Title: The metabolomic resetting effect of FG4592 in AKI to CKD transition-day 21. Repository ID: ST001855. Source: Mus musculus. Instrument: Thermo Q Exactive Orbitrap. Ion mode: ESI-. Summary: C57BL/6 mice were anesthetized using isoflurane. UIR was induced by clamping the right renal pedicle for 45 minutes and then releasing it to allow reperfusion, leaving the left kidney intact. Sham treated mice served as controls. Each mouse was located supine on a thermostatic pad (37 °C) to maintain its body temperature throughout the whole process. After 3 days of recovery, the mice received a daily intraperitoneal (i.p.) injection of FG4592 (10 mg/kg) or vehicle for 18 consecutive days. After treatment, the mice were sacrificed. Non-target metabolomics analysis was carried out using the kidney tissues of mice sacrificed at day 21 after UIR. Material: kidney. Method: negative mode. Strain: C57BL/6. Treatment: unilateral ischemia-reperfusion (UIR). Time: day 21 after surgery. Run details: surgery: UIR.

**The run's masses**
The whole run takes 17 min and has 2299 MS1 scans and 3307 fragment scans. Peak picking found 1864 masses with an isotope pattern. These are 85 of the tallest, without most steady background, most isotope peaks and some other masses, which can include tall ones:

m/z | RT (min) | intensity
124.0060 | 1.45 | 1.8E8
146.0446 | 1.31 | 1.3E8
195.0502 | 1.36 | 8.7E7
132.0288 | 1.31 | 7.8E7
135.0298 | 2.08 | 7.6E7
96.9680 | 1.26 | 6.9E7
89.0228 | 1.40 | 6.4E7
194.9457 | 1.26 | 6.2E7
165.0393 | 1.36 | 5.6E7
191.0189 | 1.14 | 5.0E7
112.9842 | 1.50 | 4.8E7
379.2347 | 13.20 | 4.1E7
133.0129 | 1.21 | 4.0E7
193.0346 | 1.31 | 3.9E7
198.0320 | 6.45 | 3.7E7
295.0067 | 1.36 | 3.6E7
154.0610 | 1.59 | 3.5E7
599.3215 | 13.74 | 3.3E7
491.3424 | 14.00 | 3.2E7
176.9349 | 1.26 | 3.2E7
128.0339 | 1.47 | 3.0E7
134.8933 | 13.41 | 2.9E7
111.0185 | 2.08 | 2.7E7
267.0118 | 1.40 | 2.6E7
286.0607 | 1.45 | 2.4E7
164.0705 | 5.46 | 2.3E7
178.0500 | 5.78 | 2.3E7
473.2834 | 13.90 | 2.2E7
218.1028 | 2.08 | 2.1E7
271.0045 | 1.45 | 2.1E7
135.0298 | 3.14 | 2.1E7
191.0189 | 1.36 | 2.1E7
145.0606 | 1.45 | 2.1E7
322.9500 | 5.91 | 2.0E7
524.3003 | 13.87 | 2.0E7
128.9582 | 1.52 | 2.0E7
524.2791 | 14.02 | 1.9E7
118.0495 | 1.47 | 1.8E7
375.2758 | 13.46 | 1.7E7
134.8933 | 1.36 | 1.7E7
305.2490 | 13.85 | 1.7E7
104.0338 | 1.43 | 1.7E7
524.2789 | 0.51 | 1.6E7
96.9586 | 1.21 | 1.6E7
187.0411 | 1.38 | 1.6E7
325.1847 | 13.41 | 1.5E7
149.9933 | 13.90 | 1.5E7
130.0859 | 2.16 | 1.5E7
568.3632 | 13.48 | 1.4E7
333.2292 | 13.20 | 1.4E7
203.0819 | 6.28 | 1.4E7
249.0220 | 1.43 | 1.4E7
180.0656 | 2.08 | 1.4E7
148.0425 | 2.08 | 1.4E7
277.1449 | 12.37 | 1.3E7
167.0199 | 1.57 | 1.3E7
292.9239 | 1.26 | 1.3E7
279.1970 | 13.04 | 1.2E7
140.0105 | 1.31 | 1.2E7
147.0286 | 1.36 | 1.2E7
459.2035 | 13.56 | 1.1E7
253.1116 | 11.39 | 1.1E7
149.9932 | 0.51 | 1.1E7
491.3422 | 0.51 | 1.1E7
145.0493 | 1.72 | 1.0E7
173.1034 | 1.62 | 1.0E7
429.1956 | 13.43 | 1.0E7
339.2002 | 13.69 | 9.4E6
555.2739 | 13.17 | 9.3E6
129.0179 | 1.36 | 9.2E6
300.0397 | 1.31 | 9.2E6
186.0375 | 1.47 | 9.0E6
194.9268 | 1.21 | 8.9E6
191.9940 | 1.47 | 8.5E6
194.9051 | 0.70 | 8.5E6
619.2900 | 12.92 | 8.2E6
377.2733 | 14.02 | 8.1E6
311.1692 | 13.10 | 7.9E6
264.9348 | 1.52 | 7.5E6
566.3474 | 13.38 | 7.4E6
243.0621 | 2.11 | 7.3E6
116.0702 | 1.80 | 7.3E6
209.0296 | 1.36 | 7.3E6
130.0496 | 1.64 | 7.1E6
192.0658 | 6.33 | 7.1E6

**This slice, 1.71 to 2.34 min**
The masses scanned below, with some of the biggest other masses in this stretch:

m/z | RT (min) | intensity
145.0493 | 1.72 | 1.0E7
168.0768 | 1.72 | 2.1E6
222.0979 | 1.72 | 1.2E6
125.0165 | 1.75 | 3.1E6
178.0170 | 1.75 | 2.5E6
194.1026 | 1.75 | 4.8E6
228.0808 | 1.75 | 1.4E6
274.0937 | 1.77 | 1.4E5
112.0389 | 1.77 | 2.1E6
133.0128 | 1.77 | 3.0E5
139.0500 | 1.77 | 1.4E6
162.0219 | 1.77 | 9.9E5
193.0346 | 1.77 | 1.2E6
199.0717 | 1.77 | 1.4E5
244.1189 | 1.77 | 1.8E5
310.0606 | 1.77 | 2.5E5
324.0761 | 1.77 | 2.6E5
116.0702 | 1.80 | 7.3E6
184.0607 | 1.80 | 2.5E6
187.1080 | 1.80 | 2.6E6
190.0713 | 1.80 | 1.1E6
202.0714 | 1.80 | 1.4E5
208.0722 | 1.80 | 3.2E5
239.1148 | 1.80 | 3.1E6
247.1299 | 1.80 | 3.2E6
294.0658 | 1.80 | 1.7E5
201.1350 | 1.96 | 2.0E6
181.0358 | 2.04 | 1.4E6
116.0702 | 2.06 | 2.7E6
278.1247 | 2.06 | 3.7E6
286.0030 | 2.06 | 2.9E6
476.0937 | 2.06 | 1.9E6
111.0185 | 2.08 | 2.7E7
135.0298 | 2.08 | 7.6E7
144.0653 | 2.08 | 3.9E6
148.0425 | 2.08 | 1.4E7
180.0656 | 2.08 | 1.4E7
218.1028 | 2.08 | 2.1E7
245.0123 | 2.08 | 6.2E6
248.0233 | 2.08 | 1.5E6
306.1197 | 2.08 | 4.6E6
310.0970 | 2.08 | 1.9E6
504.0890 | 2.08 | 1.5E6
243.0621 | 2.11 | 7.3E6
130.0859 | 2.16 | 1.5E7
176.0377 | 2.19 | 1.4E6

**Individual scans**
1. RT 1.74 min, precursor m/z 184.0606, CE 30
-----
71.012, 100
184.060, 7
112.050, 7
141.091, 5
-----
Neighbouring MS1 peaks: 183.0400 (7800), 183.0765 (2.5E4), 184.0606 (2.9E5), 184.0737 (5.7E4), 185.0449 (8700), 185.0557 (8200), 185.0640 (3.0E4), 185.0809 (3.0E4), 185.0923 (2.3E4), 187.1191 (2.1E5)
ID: The ion is C8H10NO4-.
Peaks:
- 71.012 C3H3O2- (loss of C5H7NO2)
- 184.060 C8H10NO4- precursor

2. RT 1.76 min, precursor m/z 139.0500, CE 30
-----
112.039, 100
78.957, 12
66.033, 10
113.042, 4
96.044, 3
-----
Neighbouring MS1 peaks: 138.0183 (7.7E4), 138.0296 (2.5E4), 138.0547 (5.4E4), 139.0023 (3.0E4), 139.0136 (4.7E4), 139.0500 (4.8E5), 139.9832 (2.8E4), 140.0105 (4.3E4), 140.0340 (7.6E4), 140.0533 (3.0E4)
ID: The ion is C6H7N2O2-.
Peaks:
- 66.033 C4H4N- (loss of C2H3NO2)
- 112.039 C5H6NO2- (loss of HCN)

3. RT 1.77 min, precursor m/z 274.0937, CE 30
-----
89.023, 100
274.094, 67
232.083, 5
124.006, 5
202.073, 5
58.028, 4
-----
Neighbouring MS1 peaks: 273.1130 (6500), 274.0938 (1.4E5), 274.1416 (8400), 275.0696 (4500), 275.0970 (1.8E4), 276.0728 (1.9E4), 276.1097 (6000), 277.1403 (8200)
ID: By mass alone: 89.023 C3H5O3-. Possible markers: 89.023 (lactate).

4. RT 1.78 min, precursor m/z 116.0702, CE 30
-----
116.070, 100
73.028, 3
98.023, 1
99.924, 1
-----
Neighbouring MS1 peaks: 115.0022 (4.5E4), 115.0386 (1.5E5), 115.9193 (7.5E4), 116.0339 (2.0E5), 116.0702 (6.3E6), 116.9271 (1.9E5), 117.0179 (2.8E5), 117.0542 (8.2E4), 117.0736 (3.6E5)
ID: C5H10NO2-; most likely C5H11NO2 as [M-H]-. No structure assigned.
Peaks:
- 73.028 C3H5O2- (loss of C2H5N)
- 116.070 C5H10NO2- precursor

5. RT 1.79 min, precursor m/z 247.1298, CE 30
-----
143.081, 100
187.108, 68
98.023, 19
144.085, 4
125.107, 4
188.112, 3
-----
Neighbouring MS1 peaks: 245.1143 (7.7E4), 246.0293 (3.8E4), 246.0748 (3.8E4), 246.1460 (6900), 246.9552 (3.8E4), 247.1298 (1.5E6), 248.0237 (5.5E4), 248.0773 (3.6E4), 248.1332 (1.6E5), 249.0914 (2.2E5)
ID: Neutral losses: C2H4O2 to 187.108. Ranked ion formulas (unconfirmed): C10H19N2O5- 0.52. If right, neutral C10H20N2O5, [M-H]-. Assuming C10H19N2O5-: assigned product ions: 187.108 C8H15N2O3-, 143.081 C6H11N2O2-, 98.023 C4H4NO2-.

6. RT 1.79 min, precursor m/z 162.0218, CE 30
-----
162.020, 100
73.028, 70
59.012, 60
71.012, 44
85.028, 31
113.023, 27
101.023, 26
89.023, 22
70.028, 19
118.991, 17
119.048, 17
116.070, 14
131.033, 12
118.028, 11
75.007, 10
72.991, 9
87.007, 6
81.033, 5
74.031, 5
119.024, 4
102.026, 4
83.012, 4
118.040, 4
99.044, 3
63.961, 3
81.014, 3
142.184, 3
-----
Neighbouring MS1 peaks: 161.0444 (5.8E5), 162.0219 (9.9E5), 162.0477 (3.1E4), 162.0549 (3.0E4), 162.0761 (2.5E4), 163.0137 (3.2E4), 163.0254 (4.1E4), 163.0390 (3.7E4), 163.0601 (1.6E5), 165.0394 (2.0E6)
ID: Precursor ion composition C5H8NO3S-; no structure assigned.
Peaks:
- 59.012 C2H3O2- (loss of C3H5NOS)
- 70.028 C3H4NO- (loss of C2H4O2S)
- 71.012 C3H3O2- (loss of C2H5NOS)
- 72.991 C2HO3- (loss of C3H7NS)
- 73.028 C3H5O2- (loss of C2H3NOS)
- 81.033 C5H5O- (loss of H3NO2S)
- 83.012 C4H3O2- (loss of CH5NOS)
- 85.028 C4H5O2- (loss of CH3NOS)
- 87.007 C3H3O3- (loss of C2H5NS)
- 89.023 C3H5O3- (loss of C2H3NS)
- 99.044 C5H7O2- (loss of HNOS)
- 101.023 C4H5O3- (loss of CH3NS)
- 113.023 C5H5O3- (loss of H3NS)
- 162.020 C5H8NO3S- precursor

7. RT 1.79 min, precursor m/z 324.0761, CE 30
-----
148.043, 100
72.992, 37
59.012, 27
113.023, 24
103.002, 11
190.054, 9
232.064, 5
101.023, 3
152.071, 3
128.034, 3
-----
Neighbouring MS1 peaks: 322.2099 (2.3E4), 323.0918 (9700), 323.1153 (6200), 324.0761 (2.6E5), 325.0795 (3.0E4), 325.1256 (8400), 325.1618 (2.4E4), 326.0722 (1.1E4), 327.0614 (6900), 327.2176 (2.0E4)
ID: Neutral losses: C6H8O6 to 148.043. By mass alone: 113.023 C5H5O3-, 103.002 C3H3O4-, 72.992 C2HO3-, 59.012 C2H3O2-. Possible markers: 113.023 (hexuronic acid or hexose fragment). Ranked ion formulas (unconfirmed): C11H20NO6P2- 0.38.

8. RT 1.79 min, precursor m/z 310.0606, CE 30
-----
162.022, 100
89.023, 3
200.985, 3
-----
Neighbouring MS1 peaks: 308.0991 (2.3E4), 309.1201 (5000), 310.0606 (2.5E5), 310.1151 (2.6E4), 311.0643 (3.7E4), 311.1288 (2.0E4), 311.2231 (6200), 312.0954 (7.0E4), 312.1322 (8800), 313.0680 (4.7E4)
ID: Ranked ion formulas (unconfirmed): C10H18NO6P2- 0.36.

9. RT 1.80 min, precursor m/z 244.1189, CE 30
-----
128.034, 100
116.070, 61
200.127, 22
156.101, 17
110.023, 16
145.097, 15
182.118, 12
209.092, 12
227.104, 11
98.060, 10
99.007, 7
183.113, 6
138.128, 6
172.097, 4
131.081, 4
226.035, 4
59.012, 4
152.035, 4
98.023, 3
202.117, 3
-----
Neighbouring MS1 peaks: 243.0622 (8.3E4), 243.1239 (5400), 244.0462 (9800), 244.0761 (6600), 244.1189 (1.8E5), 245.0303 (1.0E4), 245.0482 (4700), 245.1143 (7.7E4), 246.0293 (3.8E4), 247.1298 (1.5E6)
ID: Neutral losses: CO2 to 200.127. Ranked ion formulas (unconfirmed): C11H18NO5- 0.51. If right, neutral C11H19NO5, [M-H]-. Assuming C11H18NO5-: fragments: 200.127 C10H18NO3-, 182.118 C10H16NO2-, 172.097 C8H14NO3-, 156.101 C8H14NO2-, 138.128 C9H16N-, 128.034 C5H6NO3-, 116.070 C5H10NO2-, 110.023 C5H4NO2-, 99.007 C4H3O3-, 98.060 C5H8NO-. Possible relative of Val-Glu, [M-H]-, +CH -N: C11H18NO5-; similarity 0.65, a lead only.

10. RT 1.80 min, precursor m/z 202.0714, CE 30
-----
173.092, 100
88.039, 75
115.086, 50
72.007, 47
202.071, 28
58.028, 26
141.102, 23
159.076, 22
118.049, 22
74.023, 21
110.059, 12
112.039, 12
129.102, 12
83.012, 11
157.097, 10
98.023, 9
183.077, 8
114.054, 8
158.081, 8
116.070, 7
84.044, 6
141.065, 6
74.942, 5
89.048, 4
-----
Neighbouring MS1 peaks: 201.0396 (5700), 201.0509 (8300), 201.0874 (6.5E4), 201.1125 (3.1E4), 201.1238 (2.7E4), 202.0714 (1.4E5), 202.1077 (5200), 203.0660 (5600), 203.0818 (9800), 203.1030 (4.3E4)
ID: Best ion formula, uncertain: C8H12NO5-. A better scan would help confirm this.
Peaks:
- 58.028 C2H4NO- (loss of C6H8O4)
- 72.007 C2H2NO2- (loss of C6H10O3)
- 74.023 C2H4NO2- (loss of C6H8O3)
- 83.012 C4H3O2- (loss of C4H9NO3)
- 84.044 C4H6NO- (loss of C4H6O4)
- 88.039 C3H6NO2- (loss of C5H6O3)
- 98.023 C4H4NO2- (loss of C4H8O3)
- 110.059 C6H8NO- (loss of C2H4O4)
- 112.039 C5H6NO2- (loss of C3H6O3)
- 114.054 C5H8NO2- (loss of C3H4O3)
- 116.070 C5H10NO2- (loss of C3H2O3)
- 118.049 C4H8NO3- (loss of C4H4O2)
- 158.081 C7H12NO3- (loss of CO2)
- 202.071 C8H12NO5- precursor

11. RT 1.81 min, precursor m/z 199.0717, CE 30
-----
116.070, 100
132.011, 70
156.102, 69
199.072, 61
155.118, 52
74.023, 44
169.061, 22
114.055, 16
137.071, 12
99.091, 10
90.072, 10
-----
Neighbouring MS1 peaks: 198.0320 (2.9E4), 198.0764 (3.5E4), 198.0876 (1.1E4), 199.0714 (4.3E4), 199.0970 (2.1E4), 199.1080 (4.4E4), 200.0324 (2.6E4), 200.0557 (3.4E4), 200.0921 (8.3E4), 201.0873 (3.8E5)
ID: Best ion formula, uncertain: C8H11N2O4-. Another ion of the same compound would help confirm this. The spectrum may be mixed.
Peaks:
- 74.023 C2H4NO2- (loss of C6H7NO2)
- 99.091 C5H11N2- (loss of C3O4)
- 114.055 C5H8NO2- (loss of C3H3NO2)
- 116.070 C5H10NO2- (loss of C3HNO2)
- 137.071 C7H9N2O- (loss of CH2O3)
- 169.061 C7H9N2O3- (loss of CH2O)
- 199.072 C8H11N2O4- precursor

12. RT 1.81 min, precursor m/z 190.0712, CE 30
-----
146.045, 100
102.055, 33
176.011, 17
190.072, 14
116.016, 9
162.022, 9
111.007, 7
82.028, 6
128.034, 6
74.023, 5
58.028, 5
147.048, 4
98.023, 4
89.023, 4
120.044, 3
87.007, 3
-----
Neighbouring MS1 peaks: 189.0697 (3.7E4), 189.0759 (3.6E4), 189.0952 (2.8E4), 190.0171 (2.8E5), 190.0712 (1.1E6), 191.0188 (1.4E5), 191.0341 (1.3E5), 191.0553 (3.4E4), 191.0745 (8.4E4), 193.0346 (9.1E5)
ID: The ion is C7H12NO5-. Likely class: Carboxylic acids and derivatives.
Peaks:
- 58.028 C2H4NO- (loss of C5H8O4)
- 74.023 C2H4NO2- (loss of C5H8O3)
- 82.028 C4H4NO- (loss of C3H8O4)
- 102.055 C4H8NO2- (loss of C3H4O3)
- 111.007 C5H3O3-
- 128.034 C5H6NO3- (loss of C2H6O2)
- 146.045 C5H8NO4- (loss of C2H4O)
- 190.072 C7H12NO5- precursor

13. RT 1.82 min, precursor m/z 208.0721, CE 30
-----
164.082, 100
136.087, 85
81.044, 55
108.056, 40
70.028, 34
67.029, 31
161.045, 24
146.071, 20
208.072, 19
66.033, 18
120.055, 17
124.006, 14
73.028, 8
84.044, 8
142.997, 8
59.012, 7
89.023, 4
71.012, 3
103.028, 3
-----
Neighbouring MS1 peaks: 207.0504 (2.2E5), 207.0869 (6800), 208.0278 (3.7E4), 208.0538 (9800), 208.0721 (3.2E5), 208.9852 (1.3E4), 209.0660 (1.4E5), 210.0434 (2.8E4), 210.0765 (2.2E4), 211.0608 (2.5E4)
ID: C9H10N3O3-; most likely C9H11N3O3 as [M-H]-. No structure assigned. Likely class: Carboxylic acids and derivatives.
Peaks:
- 66.033 C4H4N- (loss of C5H6N2O3)
- 67.029 C3H3N2- (loss of C6H7NO3)
- 70.028 C3H4NO- (loss of C6H6N2O2)
- 73.028 C3H5O2- (loss of C6H5N3O)
- 81.044 C4H5N2- (loss of C5H5NO3)
- 84.044 C4H6NO- (loss of C5H4N2O2)
- 108.056 C5H6N3- (loss of C4H4O3)
- 120.055 C6H6N3- (loss of C3H4O3)
- 136.087 C7H10N3- (loss of C2O3)
- 146.071 C8H8N3- (loss of CH2O3)
- 164.082 C8H10N3O- (loss of CO2)
- 208.072 C9H10N3O3- precursor
Candidates for C9H11N3O3 [M-H]-, with the chance of each:
- O=CC=CNC(Cc1cnc[nH]1)C(=O)O (in silico): 0.14
- something else: 0.86

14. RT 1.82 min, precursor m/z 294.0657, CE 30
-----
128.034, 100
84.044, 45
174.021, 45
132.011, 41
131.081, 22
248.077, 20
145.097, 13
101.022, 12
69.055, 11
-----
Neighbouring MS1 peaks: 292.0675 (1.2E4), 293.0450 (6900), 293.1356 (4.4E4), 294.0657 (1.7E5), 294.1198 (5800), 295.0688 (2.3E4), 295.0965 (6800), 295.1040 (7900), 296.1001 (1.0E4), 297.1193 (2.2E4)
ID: Ion C11H12N5O3S-; neutral C11H13N5O3S, RDBE 8; structure open.
Peaks:
- 84.044 C4H6NO-
- 128.034 C5H6NO3- (loss of C6H6N4S)
- 132.011 C4H6NO2S- (loss of C7H6N4O)
- 174.021 C6H8NO3S- (loss of C5H4N4)
- 248.077 C10H10N5O3- (loss of CH2S)

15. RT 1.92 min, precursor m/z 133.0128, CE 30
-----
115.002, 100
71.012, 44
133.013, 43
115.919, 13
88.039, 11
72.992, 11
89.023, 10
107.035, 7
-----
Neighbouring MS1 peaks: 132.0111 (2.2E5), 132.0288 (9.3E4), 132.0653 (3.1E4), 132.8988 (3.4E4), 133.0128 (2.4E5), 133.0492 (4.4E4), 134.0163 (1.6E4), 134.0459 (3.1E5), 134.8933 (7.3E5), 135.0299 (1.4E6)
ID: The ion is C4H5O5-.
Peaks:
- 71.012 C3H3O2- (loss of CH2O3)
- 72.992 C2HO3- (loss of C2H4O2)
- 89.023 C3H5O3- (loss of CO2)
- 115.002 C4H3O4- (loss of H2O)
- 133.013 C4H5O5- precursor

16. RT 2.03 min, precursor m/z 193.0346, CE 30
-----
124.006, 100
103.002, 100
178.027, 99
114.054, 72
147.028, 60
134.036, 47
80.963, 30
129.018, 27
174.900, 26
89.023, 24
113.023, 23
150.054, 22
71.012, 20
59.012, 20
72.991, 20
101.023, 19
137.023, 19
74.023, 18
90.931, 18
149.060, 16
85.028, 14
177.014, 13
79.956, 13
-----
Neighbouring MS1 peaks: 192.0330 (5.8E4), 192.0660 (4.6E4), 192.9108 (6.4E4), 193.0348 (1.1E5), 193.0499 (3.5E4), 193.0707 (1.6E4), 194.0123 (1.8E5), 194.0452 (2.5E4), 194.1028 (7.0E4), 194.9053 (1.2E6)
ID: The ion is C6H9O7-. The spectrum may be mixed.

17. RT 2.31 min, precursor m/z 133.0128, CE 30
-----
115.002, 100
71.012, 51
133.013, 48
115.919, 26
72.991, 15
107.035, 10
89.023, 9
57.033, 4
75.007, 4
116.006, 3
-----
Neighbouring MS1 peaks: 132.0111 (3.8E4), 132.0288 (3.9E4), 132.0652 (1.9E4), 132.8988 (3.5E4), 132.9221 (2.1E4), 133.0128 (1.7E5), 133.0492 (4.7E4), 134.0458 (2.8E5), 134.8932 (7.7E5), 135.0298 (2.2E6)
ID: The ion is C4H5O5-.
Peaks:
- 71.012 C3H3O2- (loss of CH2O3)
- 72.991 C2HO3- (loss of C2H4O2)
- 89.023 C3H5O3- (loss of CO2)
- 115.002 C4H3O4- (loss of H2O)
- 133.013 C4H5O5- precursor

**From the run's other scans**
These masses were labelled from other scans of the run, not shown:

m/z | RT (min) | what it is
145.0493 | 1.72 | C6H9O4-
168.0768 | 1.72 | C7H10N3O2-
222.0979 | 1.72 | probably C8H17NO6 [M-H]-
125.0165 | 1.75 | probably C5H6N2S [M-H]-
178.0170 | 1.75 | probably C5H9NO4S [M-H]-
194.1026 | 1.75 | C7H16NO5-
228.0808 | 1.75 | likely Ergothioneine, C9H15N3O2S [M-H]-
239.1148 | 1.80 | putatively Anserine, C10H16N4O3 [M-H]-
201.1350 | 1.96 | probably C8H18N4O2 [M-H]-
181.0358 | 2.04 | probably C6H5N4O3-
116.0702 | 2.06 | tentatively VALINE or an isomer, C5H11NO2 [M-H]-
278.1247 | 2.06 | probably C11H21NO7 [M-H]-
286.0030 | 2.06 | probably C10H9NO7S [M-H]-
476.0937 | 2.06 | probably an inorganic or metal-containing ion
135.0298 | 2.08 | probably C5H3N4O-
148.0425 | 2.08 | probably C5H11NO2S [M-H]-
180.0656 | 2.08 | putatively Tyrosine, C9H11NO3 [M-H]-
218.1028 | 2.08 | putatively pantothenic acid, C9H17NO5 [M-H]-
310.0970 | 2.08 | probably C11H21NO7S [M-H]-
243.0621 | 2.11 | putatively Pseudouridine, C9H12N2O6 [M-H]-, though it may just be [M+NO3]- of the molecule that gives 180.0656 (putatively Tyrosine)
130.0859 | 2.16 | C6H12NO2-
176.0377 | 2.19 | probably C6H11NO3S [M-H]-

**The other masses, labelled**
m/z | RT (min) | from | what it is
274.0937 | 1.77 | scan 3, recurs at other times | unknown (perhaps background, or a peak's tail)
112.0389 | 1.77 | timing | probably an in-source fragment of the molecule that gives 139.0500 (C6H7N2O2-)
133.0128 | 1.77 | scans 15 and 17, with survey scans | probably an isotope peak of 132.0111, and not the ion that its scan alone suggests
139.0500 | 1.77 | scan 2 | C6H7N2O2-
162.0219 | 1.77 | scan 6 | C5H8NO3S-
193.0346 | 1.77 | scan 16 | probably C6H9O7- (the spectrum may be mixed)
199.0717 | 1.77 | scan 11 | tentatively C8H11N2O4- (the spectrum may be mixed)
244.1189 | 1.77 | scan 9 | unknown
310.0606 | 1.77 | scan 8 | unknown
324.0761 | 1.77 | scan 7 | unknown
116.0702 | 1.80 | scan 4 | probably C5H11NO2 [M-H]-
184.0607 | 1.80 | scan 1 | C8H10NO4-
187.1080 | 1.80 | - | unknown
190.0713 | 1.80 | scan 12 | C7H12NO5-
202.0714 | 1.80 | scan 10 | tentatively C8H12NO5-
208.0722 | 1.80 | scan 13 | probably C9H11N3O3 [M-H]-
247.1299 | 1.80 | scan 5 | unknown
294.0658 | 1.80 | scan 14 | C11H12N5O3S-
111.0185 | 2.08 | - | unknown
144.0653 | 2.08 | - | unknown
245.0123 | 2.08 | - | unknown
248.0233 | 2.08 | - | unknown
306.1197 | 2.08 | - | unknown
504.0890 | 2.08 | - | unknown